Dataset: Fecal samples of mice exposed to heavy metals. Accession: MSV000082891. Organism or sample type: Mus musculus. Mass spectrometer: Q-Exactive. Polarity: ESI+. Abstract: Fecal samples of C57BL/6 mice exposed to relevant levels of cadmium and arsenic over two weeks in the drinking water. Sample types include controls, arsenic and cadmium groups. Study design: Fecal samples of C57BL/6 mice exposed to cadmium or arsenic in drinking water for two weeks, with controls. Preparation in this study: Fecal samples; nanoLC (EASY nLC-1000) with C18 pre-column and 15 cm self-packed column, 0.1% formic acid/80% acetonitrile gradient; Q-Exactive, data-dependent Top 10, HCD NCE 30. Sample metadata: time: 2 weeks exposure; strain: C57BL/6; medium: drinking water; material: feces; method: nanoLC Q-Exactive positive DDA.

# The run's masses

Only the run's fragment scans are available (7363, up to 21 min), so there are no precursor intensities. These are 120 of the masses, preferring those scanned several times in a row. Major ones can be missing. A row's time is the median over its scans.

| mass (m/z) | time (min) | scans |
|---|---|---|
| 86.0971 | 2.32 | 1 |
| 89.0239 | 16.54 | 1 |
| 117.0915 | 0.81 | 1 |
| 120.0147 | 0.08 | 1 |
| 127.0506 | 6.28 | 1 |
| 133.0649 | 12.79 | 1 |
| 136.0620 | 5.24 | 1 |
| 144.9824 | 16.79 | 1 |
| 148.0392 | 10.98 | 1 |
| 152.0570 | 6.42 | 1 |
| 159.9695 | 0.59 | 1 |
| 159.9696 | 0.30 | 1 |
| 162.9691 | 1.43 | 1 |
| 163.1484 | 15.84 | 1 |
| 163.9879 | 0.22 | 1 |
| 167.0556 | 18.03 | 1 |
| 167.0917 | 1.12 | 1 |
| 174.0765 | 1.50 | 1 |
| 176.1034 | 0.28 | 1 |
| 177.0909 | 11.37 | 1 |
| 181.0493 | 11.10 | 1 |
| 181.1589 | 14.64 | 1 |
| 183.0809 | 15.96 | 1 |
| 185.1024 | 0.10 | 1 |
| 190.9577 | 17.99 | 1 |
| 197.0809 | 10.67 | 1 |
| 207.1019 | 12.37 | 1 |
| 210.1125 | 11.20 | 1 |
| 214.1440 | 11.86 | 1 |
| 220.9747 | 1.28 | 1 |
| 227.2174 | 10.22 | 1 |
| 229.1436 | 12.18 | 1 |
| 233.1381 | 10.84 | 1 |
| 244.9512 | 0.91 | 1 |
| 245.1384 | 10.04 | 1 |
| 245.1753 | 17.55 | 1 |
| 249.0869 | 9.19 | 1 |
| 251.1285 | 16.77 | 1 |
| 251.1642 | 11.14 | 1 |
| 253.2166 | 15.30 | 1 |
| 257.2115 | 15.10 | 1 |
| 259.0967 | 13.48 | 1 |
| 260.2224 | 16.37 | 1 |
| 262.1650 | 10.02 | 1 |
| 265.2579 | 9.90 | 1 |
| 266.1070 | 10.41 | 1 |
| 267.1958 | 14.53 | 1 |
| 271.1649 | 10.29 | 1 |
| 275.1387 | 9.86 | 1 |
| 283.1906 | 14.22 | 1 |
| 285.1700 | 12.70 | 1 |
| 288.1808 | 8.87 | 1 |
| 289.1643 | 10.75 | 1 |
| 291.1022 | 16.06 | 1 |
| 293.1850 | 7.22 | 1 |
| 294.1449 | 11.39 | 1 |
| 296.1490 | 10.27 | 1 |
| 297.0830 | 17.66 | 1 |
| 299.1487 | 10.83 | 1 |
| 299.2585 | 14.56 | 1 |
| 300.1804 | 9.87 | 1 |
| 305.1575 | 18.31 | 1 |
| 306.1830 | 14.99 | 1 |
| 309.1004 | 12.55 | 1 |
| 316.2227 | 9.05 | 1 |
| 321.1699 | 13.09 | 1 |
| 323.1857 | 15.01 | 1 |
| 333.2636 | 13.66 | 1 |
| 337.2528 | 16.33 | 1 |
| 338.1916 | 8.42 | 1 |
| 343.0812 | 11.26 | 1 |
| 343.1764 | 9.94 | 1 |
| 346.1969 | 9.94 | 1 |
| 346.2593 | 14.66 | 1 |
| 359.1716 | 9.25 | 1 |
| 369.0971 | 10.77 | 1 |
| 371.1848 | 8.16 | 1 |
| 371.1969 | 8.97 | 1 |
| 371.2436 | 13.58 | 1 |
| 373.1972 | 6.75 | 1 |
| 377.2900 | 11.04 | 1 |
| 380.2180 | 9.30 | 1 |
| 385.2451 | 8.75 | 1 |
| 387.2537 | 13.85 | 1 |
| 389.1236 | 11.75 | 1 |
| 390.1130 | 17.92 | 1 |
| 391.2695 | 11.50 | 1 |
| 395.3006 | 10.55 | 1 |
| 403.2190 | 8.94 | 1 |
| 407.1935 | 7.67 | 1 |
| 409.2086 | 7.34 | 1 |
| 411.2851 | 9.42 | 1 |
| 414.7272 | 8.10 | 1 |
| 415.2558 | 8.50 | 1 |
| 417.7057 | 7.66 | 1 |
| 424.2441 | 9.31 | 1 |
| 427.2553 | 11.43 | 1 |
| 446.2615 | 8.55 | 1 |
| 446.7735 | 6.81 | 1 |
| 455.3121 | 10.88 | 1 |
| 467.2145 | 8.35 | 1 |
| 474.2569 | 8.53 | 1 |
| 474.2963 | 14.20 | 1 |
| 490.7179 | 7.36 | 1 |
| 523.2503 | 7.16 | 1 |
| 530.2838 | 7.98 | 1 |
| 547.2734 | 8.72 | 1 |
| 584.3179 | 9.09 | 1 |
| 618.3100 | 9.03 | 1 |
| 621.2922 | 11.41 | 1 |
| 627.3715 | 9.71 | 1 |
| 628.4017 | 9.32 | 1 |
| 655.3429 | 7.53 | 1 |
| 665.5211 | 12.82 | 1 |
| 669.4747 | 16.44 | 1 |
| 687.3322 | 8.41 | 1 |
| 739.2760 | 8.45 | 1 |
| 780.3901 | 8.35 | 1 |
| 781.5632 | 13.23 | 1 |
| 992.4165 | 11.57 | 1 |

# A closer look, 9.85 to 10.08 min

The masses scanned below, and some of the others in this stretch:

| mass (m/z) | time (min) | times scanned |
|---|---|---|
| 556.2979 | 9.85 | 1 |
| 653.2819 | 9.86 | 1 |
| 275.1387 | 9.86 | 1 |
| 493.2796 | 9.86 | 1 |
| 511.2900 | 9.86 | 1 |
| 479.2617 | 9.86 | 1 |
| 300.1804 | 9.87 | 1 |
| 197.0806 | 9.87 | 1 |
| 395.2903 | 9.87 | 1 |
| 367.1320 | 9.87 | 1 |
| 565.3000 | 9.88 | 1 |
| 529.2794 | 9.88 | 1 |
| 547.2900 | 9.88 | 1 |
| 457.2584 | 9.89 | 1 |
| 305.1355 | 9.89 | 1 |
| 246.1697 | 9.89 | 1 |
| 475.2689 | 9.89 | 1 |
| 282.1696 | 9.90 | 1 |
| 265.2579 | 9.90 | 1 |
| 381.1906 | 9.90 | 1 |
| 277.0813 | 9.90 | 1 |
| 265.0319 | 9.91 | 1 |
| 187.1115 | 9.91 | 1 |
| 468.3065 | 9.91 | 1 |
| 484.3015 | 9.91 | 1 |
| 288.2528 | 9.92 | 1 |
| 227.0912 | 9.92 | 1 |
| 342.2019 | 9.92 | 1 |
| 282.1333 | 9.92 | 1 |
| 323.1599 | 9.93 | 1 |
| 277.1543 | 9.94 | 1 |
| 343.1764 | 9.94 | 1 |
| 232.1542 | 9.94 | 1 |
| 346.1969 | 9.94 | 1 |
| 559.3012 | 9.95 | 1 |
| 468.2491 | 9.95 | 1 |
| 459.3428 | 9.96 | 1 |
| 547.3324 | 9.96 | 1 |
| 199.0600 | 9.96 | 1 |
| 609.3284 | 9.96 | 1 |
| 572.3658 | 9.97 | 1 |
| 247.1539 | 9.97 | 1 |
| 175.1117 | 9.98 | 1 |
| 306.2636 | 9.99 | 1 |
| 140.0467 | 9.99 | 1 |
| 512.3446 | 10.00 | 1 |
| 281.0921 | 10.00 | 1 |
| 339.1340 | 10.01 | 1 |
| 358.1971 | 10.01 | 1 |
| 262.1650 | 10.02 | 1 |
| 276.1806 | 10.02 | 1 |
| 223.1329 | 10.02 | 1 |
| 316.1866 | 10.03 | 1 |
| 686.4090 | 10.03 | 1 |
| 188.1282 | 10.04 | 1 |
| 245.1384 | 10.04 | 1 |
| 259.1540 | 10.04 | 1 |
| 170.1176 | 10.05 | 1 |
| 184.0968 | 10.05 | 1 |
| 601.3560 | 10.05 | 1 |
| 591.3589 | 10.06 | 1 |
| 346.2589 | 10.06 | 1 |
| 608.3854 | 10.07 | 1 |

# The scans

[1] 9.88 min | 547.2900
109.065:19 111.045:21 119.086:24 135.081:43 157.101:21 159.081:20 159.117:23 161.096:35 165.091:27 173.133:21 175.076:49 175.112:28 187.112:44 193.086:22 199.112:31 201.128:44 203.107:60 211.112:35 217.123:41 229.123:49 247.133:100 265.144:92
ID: Ranked ion formulas (unconfirmed): C30H43O9+ 0.70. The first would be C30H42O9 as [M+H]+. Under C30H43O9+: assigned product ions: 265.144 C15H21O4+, 247.133 C15H19O3+, 229.123 C15H17O2+, 217.123 C14H17O2+, 211.112 C15H15O+, 203.107 C13H15O2+, 201.128 C14H17O+, 199.112 C14H15O+, 193.086 C11H13O3+, 187.112 C13H15O+, 175.112 C12H15O+, 175.076 C11H11O2+, 173.133 C13H17+, 165.091 C10H13O2+, 161.096 C11H13O+, 159.117 C12H15+, 159.081 C11H11O+, 157.101 C12H13+, 135.081 C9H11O+, 119.086 C9H11+, 111.045 C6H7O2+, 109.065 C7H9O+. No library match.

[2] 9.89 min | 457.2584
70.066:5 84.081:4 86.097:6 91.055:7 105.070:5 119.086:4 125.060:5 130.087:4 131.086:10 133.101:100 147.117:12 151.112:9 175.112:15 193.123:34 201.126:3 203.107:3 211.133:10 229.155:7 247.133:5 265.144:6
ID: Fragments with one fitting formula: 147.117 C11H15+, 133.101 C10H13+, 131.086 C10H11+, 105.070 C8H9+, 91.055 C7H7+, 86.097 C5H12N+. Formula: undetermined. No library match.

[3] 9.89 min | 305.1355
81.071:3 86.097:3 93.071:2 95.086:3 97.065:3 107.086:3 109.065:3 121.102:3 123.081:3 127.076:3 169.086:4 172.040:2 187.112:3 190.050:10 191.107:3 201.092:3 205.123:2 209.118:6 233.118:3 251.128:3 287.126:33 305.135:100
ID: Precursor loses H2O to 287.126. Fragments with one fitting formula: 127.076 C7H11O2+, 123.081 C8H11O+, 121.102 C9H13+, 109.065 C7H9O+, 107.086 C8H11+, 97.065 C6H9O+, 95.086 C7H11+, 93.071 C7H9+, 86.097 C5H12N+, 81.071 C6H9+. Formula: undetermined. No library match.

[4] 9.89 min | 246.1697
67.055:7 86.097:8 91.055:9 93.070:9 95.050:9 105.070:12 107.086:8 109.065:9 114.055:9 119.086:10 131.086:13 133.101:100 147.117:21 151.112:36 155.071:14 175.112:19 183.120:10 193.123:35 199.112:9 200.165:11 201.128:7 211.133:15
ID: Ion C12H24NO4+, likely [M+NH4]+ of C12H20O4; structure open.
Peak formulas, by exact mass:
211.133: C12H19O3+
200.165: C11H22NO2+
193.123: C12H17O2+
175.112: C12H15O+
151.112: C10H15O+
147.117: C11H15+
133.101: C10H13+
131.086: C10H11+
119.086: C9H11+
109.065: C7H9O+
107.086: C8H11+
105.070: C8H9+
95.050: C6H7O+
93.070: C7H9+
91.055: C7H7+
67.055: C5H7+

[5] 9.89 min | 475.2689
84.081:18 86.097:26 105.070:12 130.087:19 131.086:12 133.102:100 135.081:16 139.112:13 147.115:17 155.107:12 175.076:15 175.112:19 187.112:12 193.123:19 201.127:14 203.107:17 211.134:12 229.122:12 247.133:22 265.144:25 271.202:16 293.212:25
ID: Ion formula probably C28H35N4O3+. This ion alone may not settle the call.
Peak formulas, by exact mass:
293.212: C18H29O3+
271.202: C14H27N2O3+
265.144: C13H19N3O3+•
247.133: C15H19O3+
211.134: C12H19O3+
203.107: C13H15O2+
201.127: C12H15N3+•
193.123: C12H17O2+
187.112: C13H15O+
175.112: C12H15O+
175.076: C11H11O2+
155.107: C9H15O2+
139.112: C9H15O+
135.081: C9H11O+
133.102: C10H13+
131.086: C10H11+
130.087: C6H12NO2+
105.070: C8H9+
86.097: C5H12N+
84.081: C5H10N+

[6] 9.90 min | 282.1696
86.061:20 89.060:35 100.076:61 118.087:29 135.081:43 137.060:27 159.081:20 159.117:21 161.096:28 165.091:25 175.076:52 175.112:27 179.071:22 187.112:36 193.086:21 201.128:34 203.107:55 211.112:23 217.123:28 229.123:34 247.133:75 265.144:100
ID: The ion is C15H24NO4+. Likely class: Prenol lipids.
Peak formulas, by exact mass:
265.144: C15H21O4+
247.133: C15H19O3+
229.123: C15H17O2+
217.123: C14H17O2+
211.112: C15H15O+
203.107: C13H15O2+
201.128: C14H17O+
193.086: C11H13O3+
187.112: C13H15O+
179.071: C10H11O3+
175.112: C12H15O+
165.091: C10H13O2+
161.096: C11H13O+
159.117: C12H15+
137.060: C8H9O2+
135.081: C9H11O+

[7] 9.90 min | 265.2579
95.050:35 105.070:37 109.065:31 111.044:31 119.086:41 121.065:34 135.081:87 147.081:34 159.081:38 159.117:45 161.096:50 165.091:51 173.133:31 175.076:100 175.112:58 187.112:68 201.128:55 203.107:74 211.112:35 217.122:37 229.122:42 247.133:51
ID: Formula: undetermined. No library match.

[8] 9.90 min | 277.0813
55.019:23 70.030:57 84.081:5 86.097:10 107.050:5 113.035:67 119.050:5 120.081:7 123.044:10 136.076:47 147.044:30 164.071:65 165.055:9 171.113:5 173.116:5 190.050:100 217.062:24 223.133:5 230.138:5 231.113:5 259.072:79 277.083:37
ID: Reads as metal adduct ion.

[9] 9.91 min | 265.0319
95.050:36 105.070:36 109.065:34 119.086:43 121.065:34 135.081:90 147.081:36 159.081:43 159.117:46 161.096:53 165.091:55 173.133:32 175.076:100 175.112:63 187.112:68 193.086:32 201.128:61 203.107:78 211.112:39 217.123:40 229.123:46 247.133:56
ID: Fragments with one fitting formula: 109.065 C7H9O+, 95.050 C6H7O+. Formula: undetermined. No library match.

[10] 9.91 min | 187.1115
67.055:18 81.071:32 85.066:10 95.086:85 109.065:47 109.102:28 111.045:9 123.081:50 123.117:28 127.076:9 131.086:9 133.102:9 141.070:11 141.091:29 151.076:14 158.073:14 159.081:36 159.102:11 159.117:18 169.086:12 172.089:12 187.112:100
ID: Ion formula probably C13H15O+.
Peak formulas, by exact mass:
187.112: precursor
172.089: C12H12O+•
159.117: C12H15+
159.081: C11H11O+
158.073: C11H10O+•
141.070: C11H9+
133.102: C10H13+
131.086: C10H11+
123.081: C8H11O+
109.065: C7H9O+
95.086: C7H11+
85.066: C5H9O+
81.071: C6H9+
67.055: C5H7+

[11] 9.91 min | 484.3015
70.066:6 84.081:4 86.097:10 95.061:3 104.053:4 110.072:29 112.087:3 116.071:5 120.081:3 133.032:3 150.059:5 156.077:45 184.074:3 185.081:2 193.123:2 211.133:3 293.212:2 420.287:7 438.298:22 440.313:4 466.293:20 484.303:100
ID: Ion formula probably C24H42N3O7+. This ion alone may not settle the call.
Peak formulas, by exact mass:
484.303: precursor
466.293: C24H40N3O6+
440.313: C23H42N3O5+
438.298: C23H40N3O5+
420.287: C23H38N3O4+
293.212: C18H29O3+
211.133: C12H19O3+
193.123: C12H17O2+
185.081: C9H13O4+
156.077: C6H10N3O2+
120.081: C8H10N+
116.071: C5H10NO2+
112.087: C5H10N3+
110.072: C5H8N3+
95.061: C5H7N2+
86.097: C5H12N+
84.081: C5H10N+
70.066: C4H8N+

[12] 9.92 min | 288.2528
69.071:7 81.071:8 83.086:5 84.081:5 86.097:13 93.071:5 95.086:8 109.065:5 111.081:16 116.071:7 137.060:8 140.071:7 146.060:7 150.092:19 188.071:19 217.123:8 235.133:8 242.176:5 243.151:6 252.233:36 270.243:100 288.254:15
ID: Ion formula probably C16H34NO3+.
Peak formulas, by exact mass:
288.254: precursor
270.243: C16H32NO2+
252.233: C16H30NO+
116.071: C5H10NO2+
111.081: C7H11O+
109.065: C7H9O+
95.086: C7H11+
93.071: C7H9+
86.097: C5H12N+
84.081: C5H10N+
83.086: C6H11+
81.071: C6H9+
69.071: C5H9+

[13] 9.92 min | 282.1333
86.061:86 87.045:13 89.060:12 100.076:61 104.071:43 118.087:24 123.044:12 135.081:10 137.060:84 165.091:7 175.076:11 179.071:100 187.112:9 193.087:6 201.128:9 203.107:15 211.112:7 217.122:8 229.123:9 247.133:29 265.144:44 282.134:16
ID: Ion formula probably C14H20NO5+.
Peak formulas, by exact mass:
282.134: precursor
203.107: C13H15O2+
193.087: C11H13O3+
187.112: C13H15O+
179.071: C10H11O3+
175.076: C11H11O2+
165.091: C10H13O2+
137.060: C8H9O2+
135.081: C9H11O+
123.044: C7H7O2+
118.087: C5H12NO2+
104.071: C4H10NO2+
100.076: C5H10NO+
89.060: C4H9O2+
87.045: C4H7O2+
86.061: C4H8NO+

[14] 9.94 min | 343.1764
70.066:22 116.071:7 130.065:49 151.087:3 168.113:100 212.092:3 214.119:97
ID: Ion C18H23N4O3+, likely [M+H]+ of C18H22N4O3; structure open.
Peak formulas, by exact mass:
214.119: C9H16N3O3+
168.113: C8H14N3O+
130.065: C9H8N+
116.071: C5H10NO2+
70.066: C4H8N+

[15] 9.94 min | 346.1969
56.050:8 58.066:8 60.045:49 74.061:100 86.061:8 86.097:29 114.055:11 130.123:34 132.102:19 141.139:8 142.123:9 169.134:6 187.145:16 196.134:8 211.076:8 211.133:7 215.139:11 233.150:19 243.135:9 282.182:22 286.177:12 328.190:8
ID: Ion C15H28N3O6+, likely [M+H]+ of C15H27N3O6; structure open.
Peak formulas, by exact mass:
328.190: C15H26N3O5+
286.177: C13H24N3O4+
282.182: C14H24N3O3+
243.135: C11H19N2O4+
233.150: C10H21N2O4+
215.139: C10H19N2O3+
211.133: C12H19O3+
196.134: C11H18NO2+
187.145: C9H19N2O2+
169.134: C9H17N2O+
142.123: C8H16NO+
141.139: C8H17N2+
132.102: C6H14NO2+
130.123: C7H16NO+
114.055: C5H8NO2+
86.097: C5H12N+
86.061: C4H8NO+
74.061: C3H8NO+
60.045: C2H6NO+
58.066: C3H8N+
56.050: C3H6N+

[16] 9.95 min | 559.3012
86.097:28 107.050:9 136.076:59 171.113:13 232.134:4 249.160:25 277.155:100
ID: Fragments with one fitting formula: 107.050 C7H7O+, 86.097 C5H12N+. Ranked ion formulas (unconfirmed): C30H43N2O8+ 0.20. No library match.

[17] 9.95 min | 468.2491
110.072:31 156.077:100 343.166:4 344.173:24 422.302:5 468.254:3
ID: Ion formula probably C26H34N3O5+. This spectrum alone may not be enough to confirm it.
Peak formulas, by exact mass:
468.254: precursor
344.173: C19H24N2O4+•
156.077: C6H10N3O2+
110.072: C5H8N3+

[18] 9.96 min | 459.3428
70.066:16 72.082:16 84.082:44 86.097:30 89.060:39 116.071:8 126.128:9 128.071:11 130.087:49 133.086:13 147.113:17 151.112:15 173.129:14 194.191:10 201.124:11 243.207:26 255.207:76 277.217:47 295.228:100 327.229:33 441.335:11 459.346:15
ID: Ion C24H47N2O6+, likely [M+H]+ of C24H46N2O6; structure open.
Peak formulas, by exact mass:
459.346: precursor
441.335: C24H45N2O5+
327.229: C17H31N2O4+
295.228: C18H31O3+
255.207: C14H27N2O2+
243.207: C13H27N2O2+
201.124: C9H17N2O3+
194.191: C13H24N+
173.129: C8H17N2O2+
151.112: C10H15O+
147.113: C6H15N2O2+
130.087: C6H12NO2+
128.071: C6H10NO2+
126.128: C8H16N+
116.071: C5H10NO2+
86.097: C5H12N+
84.082: C5H10N+
72.082: C4H10N+
70.066: C4H8N+

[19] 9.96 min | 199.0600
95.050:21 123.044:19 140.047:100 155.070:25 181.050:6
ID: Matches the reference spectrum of Syringic acid. Formula C9H10O5, ion [M+H]+, structure COc1cc(C(=O)O)cc(OC)c1O. Belongs to Benzenoids > Benzene and substituted derivatives.
Peak formulas, by exact mass:
181.050: C9H9O4+
155.070: C8H11O3+
140.047: C7H8O3+•
123.044: C7H7O2+
95.050: C6H7O+

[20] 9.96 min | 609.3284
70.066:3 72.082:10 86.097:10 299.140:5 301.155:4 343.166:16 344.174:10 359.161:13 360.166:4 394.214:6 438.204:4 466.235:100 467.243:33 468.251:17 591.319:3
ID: Ion C33H45N4O7+, likely [M+H]+ of C33H44N4O7; structure open. Likely class: Tetrapyrroles and derivatives.
Peak formulas, by exact mass:
468.251: C26H34N3O5+
467.243: C26H33N3O5+•
466.235: C26H32N3O5+
438.204: C24H28N3O5+
394.214: C23H28N3O3+
359.161: C19H23N2O5+
344.174: C19H24N2O4+•
343.166: C19H23N2O4+
301.155: C17H21N2O3+
299.140: C17H19N2O3+
86.097: C5H12N+
72.082: C4H10N+

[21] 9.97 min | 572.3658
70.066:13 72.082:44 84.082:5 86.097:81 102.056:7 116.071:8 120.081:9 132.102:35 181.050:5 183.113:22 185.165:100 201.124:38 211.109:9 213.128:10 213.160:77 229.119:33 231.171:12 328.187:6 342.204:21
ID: Ion C27H50N5O8+, likely [M+H]+ of C27H49N5O8; structure open. Likely class: Carboxylic acids and derivatives.
Peak formulas, by exact mass:
342.204: C16H28N3O5+
328.187: C15H26N3O5+
231.171: C11H23N2O3+
229.119: C10H17N2O4+
213.160: C11H21N2O2+
213.128: C15H17O+
211.109: C10H15N2O3+
201.124: C9H17N2O3+
185.165: C10H21N2O+
183.113: C9H15N2O2+
181.050: C9H9O4+
132.102: C6H14NO2+
120.081: C8H10N+
116.071: C5H10NO2+
102.056: C4H8NO2+
86.097: C5H12N+
84.082: C5H10N+
72.082: C4H10N+
70.066: C4H8N+

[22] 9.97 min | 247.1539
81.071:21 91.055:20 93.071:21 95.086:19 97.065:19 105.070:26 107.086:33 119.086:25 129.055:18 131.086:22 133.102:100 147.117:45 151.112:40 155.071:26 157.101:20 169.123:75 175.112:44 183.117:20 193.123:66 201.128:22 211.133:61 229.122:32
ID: Ion C12H23O5+, likely [M+H]+ of C12H22O5; structure open.
Peak formulas, by exact mass:
211.133: C12H19O3+
193.123: C12H17O2+
175.112: C12H15O+
169.123: C10H17O2+
157.101: C12H13+
151.112: C10H15O+
147.117: C11H15+
133.102: C10H13+
131.086: C10H11+
129.055: C6H9O3+
119.086: C9H11+
107.086: C8H11+
105.070: C8H9+
97.065: C6H9O+
95.086: C7H11+
93.071: C7H9+
91.055: C7H7+
81.071: C6H9+

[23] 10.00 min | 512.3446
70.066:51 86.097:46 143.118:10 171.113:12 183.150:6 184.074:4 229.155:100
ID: The ion is C25H46N5O6+.
Peak formulas, by exact mass:
229.155: C11H21N2O3+
183.150: C10H19N2O+
171.113: C8H15N2O2+
143.118: C7H15N2O+
86.097: C5H12N+
70.066: C4H8N+

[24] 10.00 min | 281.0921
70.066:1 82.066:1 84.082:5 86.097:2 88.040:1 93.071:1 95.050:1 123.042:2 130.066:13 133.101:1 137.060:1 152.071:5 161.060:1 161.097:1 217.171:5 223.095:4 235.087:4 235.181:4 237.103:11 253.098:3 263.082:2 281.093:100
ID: C16H13N2O3+ fits the precursor's mass; [M+H]+ of C16H12N2O3. Structure not assigned.
Peak formulas, by exact mass:
281.093: precursor
263.082: C16H11N2O2+
253.098: C15H13N2O2+
237.103: C15H13N2O+
235.087: C15H11N2O+
161.060: C10H9O2+
137.060: C8H9O2+
130.066: C9H8N+
95.050: C6H7O+
88.040: C3H6NO2+

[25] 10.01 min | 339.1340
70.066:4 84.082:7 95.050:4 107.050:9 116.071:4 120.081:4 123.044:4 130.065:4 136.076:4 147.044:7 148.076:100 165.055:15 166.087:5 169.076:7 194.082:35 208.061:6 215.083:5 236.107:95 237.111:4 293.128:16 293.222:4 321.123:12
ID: Ion C19H19N2O4+, likely [M+H]+ of C19H18N2O4; structure open. Likely class: Carboxylic acids and derivatives.
Ranked candidates for C19H18N2O4 [M+H]+:
O=C(CNC(Cc1ccc(O)cc1)C(=O)O)c1c[nH]c2ccccc12 (in silico) (0.11)
other (0.89)
Peak formulas, by exact mass:
236.107: C16H14NO+
215.083: C12H11N2O2+
208.061: C10H10NO4+
194.082: C10H12NO3+
169.076: C11H9N2+
166.087: C9H12NO2+
165.055: C9H9O3+
148.076: C9H10NO+
147.044: C9H7O2+
136.076: C8H10NO+
120.081: C8H10N+
107.050: C7H7O+
95.050: C6H7O+
84.082: C5H10N+
70.066: C4H8N+

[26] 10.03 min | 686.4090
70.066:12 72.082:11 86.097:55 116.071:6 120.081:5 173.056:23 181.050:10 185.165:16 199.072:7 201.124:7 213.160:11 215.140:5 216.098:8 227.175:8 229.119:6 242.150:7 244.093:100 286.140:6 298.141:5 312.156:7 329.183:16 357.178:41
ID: Ion C31H56N7O10+, likely [M+H]+ of C31H55N7O10; structure open.
Peak formulas, by exact mass:
312.156: C14H22N3O5+
298.141: C13H20N3O5+
286.140: C12H20N3O5+
244.093: C9H14N3O5+
242.150: C11H20N3O3+
229.119: C10H17N2O4+
216.098: C8H14N3O4+
215.140: C10H19N2O3+
213.160: C11H21N2O2+
201.124: C9H17N2O3+
199.072: C8H11N2O4+
185.165: C10H21N2O+
181.050: C9H9O4+
173.056: C6H9N2O4+
120.081: C8H10N+
116.071: C5H10NO2+
86.097: C5H12N+
72.082: C4H10N+
70.066: C4H8N+

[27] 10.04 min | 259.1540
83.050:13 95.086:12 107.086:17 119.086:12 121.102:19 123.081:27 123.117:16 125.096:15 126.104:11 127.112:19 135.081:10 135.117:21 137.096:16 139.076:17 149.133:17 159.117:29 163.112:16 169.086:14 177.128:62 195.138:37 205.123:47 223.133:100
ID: Ion C13H23O5+, likely [M+H]+ of C13H22O5; structure open.
Peak formulas, by exact mass:
223.133: C13H19O3+
205.123: C13H17O2+
195.138: C12H19O2+
177.128: C12H17O+
169.086: C9H13O3+
163.112: C11H15O+
159.117: C12H15+
149.133: C11H17+
139.076: C8H11O2+
137.096: C9H13O+
135.117: C10H15+
135.081: C9H11O+
127.112: C8H15O+
125.096: C8H13O+
123.117: C9H15+
123.081: C8H11O+
121.102: C9H13+
119.086: C9H11+
107.086: C8H11+
95.086: C7H11+
83.050: C5H7O+

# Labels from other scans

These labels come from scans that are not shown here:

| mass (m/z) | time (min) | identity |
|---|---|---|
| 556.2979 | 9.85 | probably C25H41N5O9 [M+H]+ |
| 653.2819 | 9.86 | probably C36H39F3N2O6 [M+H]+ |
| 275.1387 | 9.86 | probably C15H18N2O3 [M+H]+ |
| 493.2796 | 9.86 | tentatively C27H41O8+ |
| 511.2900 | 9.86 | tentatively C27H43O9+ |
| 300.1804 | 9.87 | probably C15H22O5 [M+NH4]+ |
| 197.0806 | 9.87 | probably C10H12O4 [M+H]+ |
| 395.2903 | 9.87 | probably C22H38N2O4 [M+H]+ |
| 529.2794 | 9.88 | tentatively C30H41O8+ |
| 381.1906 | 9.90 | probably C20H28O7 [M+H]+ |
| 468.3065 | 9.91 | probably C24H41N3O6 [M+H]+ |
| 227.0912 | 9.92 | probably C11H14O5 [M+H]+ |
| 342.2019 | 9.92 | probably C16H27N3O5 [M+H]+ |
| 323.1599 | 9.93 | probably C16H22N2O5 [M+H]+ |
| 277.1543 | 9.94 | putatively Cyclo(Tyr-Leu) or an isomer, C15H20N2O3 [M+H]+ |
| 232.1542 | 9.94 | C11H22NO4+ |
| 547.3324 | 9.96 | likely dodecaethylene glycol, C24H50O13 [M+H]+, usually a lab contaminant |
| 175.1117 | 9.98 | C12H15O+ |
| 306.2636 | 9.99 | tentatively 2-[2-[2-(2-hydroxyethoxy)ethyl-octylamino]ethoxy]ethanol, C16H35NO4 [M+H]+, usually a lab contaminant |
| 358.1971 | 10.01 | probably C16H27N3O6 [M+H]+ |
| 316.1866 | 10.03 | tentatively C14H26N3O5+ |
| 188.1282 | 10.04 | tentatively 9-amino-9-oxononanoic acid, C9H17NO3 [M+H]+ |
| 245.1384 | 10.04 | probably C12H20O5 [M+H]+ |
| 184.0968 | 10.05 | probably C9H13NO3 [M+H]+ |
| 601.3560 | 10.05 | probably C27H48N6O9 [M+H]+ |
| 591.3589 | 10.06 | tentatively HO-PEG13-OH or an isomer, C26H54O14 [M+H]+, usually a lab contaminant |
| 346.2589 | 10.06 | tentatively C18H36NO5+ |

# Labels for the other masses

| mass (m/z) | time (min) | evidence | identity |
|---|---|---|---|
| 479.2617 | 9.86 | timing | probably [2M+Na]+ of the molecule that gives 246.1697 (C12H20O4) |
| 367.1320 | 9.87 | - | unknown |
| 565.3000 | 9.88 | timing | probably [2M+H]+ of the molecule that gives 300.1804 (C15H22O5) |
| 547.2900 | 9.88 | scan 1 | unknown |
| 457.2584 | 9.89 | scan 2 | unknown |
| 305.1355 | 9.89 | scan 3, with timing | probably [M+Na]+ of the molecule that gives 300.1804 (C15H22O5) |
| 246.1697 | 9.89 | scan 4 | probably C12H20O4 [M+NH4]+ |
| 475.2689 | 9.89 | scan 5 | tentatively C28H35N4O3+ |
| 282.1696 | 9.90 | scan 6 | C15H24NO4+ |
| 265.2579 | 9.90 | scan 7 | unknown |
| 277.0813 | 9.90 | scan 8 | probably a metal adduct ion |
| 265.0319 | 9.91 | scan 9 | unknown |
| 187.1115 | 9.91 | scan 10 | tentatively C13H15O+ |
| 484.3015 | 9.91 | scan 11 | tentatively C24H42N3O7+ |
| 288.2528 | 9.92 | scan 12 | tentatively C16H34NO3+ |
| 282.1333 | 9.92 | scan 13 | tentatively C14H20NO5+ |
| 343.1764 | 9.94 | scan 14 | probably C18H22N4O3 [M+H]+ |
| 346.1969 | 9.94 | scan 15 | probably C15H27N3O6 [M+H]+ |
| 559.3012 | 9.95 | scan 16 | unknown |
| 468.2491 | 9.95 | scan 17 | tentatively C26H34N3O5+ |
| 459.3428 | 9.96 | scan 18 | probably C24H46N2O6 [M+H]+ |
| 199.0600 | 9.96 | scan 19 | putatively Syringic acid, C9H10O5 [M+H]+ |
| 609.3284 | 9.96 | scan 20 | probably C33H44N4O7 [M+H]+ |
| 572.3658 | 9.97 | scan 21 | probably C27H49N5O8 [M+H]+ |
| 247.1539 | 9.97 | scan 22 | probably C12H22O5 [M+H]+ |
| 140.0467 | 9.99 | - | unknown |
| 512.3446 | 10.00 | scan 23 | C25H46N5O6+ |
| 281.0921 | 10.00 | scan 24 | probably C16H12N2O3 [M+H]+ |
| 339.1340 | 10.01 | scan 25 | probably C19H18N2O4 [M+H]+ |
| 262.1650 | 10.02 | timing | probably [M+NH4]+ of the molecule that gives 245.1384 (C12H20O5) |
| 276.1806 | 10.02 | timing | probably [M+NH4]+ of the molecule that gives 259.1540 (C13H22O5) |
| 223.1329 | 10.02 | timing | probably [M+H-2H2O]+ of the molecule that gives 259.1540 (C13H22O5) |
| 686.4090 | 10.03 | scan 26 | probably C31H55N7O10 [M+H]+ |
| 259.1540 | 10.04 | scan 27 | probably C13H22O5 [M+H]+ |
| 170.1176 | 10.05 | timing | probably [M+H-H2O]+ of the molecule that gives 188.1282 (tentatively 9-amino-9-oxononanoic acid) |
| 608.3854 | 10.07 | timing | probably [M+NH4]+ of the molecule that gives 591.3589 (tentatively HO-PEG13-OH or an isomer), usually a lab contaminant |

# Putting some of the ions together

- At 9.87 min, 3 masses probably come from one molecule, C15H22O5: 300.1804 [M+NH4]+, 305.1355 [M+Na]+ and 565.3000 [2M+H]+.
- At 9.89 min, 2 masses probably come from one molecule, C12H20O4: 246.1697 [M+NH4]+ and 479.2617 [2M+Na]+.
- At 10.04 min, 2 masses probably come from one molecule, tentatively 9-amino-9-oxononanoic acid (C9H17NO3): 188.1282 [M+H]+ and 170.1176 [M+H-H2O]+.
- At 10.04 min, 2 masses probably come from one molecule, C12H20O5: 245.1384 [M+H]+ and 262.1650 [M+NH4]+.
- At 10.04 min, 3 masses probably come from one molecule, C13H22O5: 259.1540 [M+H]+, 276.1806 [M+NH4]+ and 223.1329 [M+H-2H2O]+.
- At 10.06 min, 2 masses probably come from one molecule, tentatively HO-PEG13-OH or an isomer (C26H54O14), usually a lab contaminant: 591.3589 [M+H]+ and 608.3854 [M+NH4]+.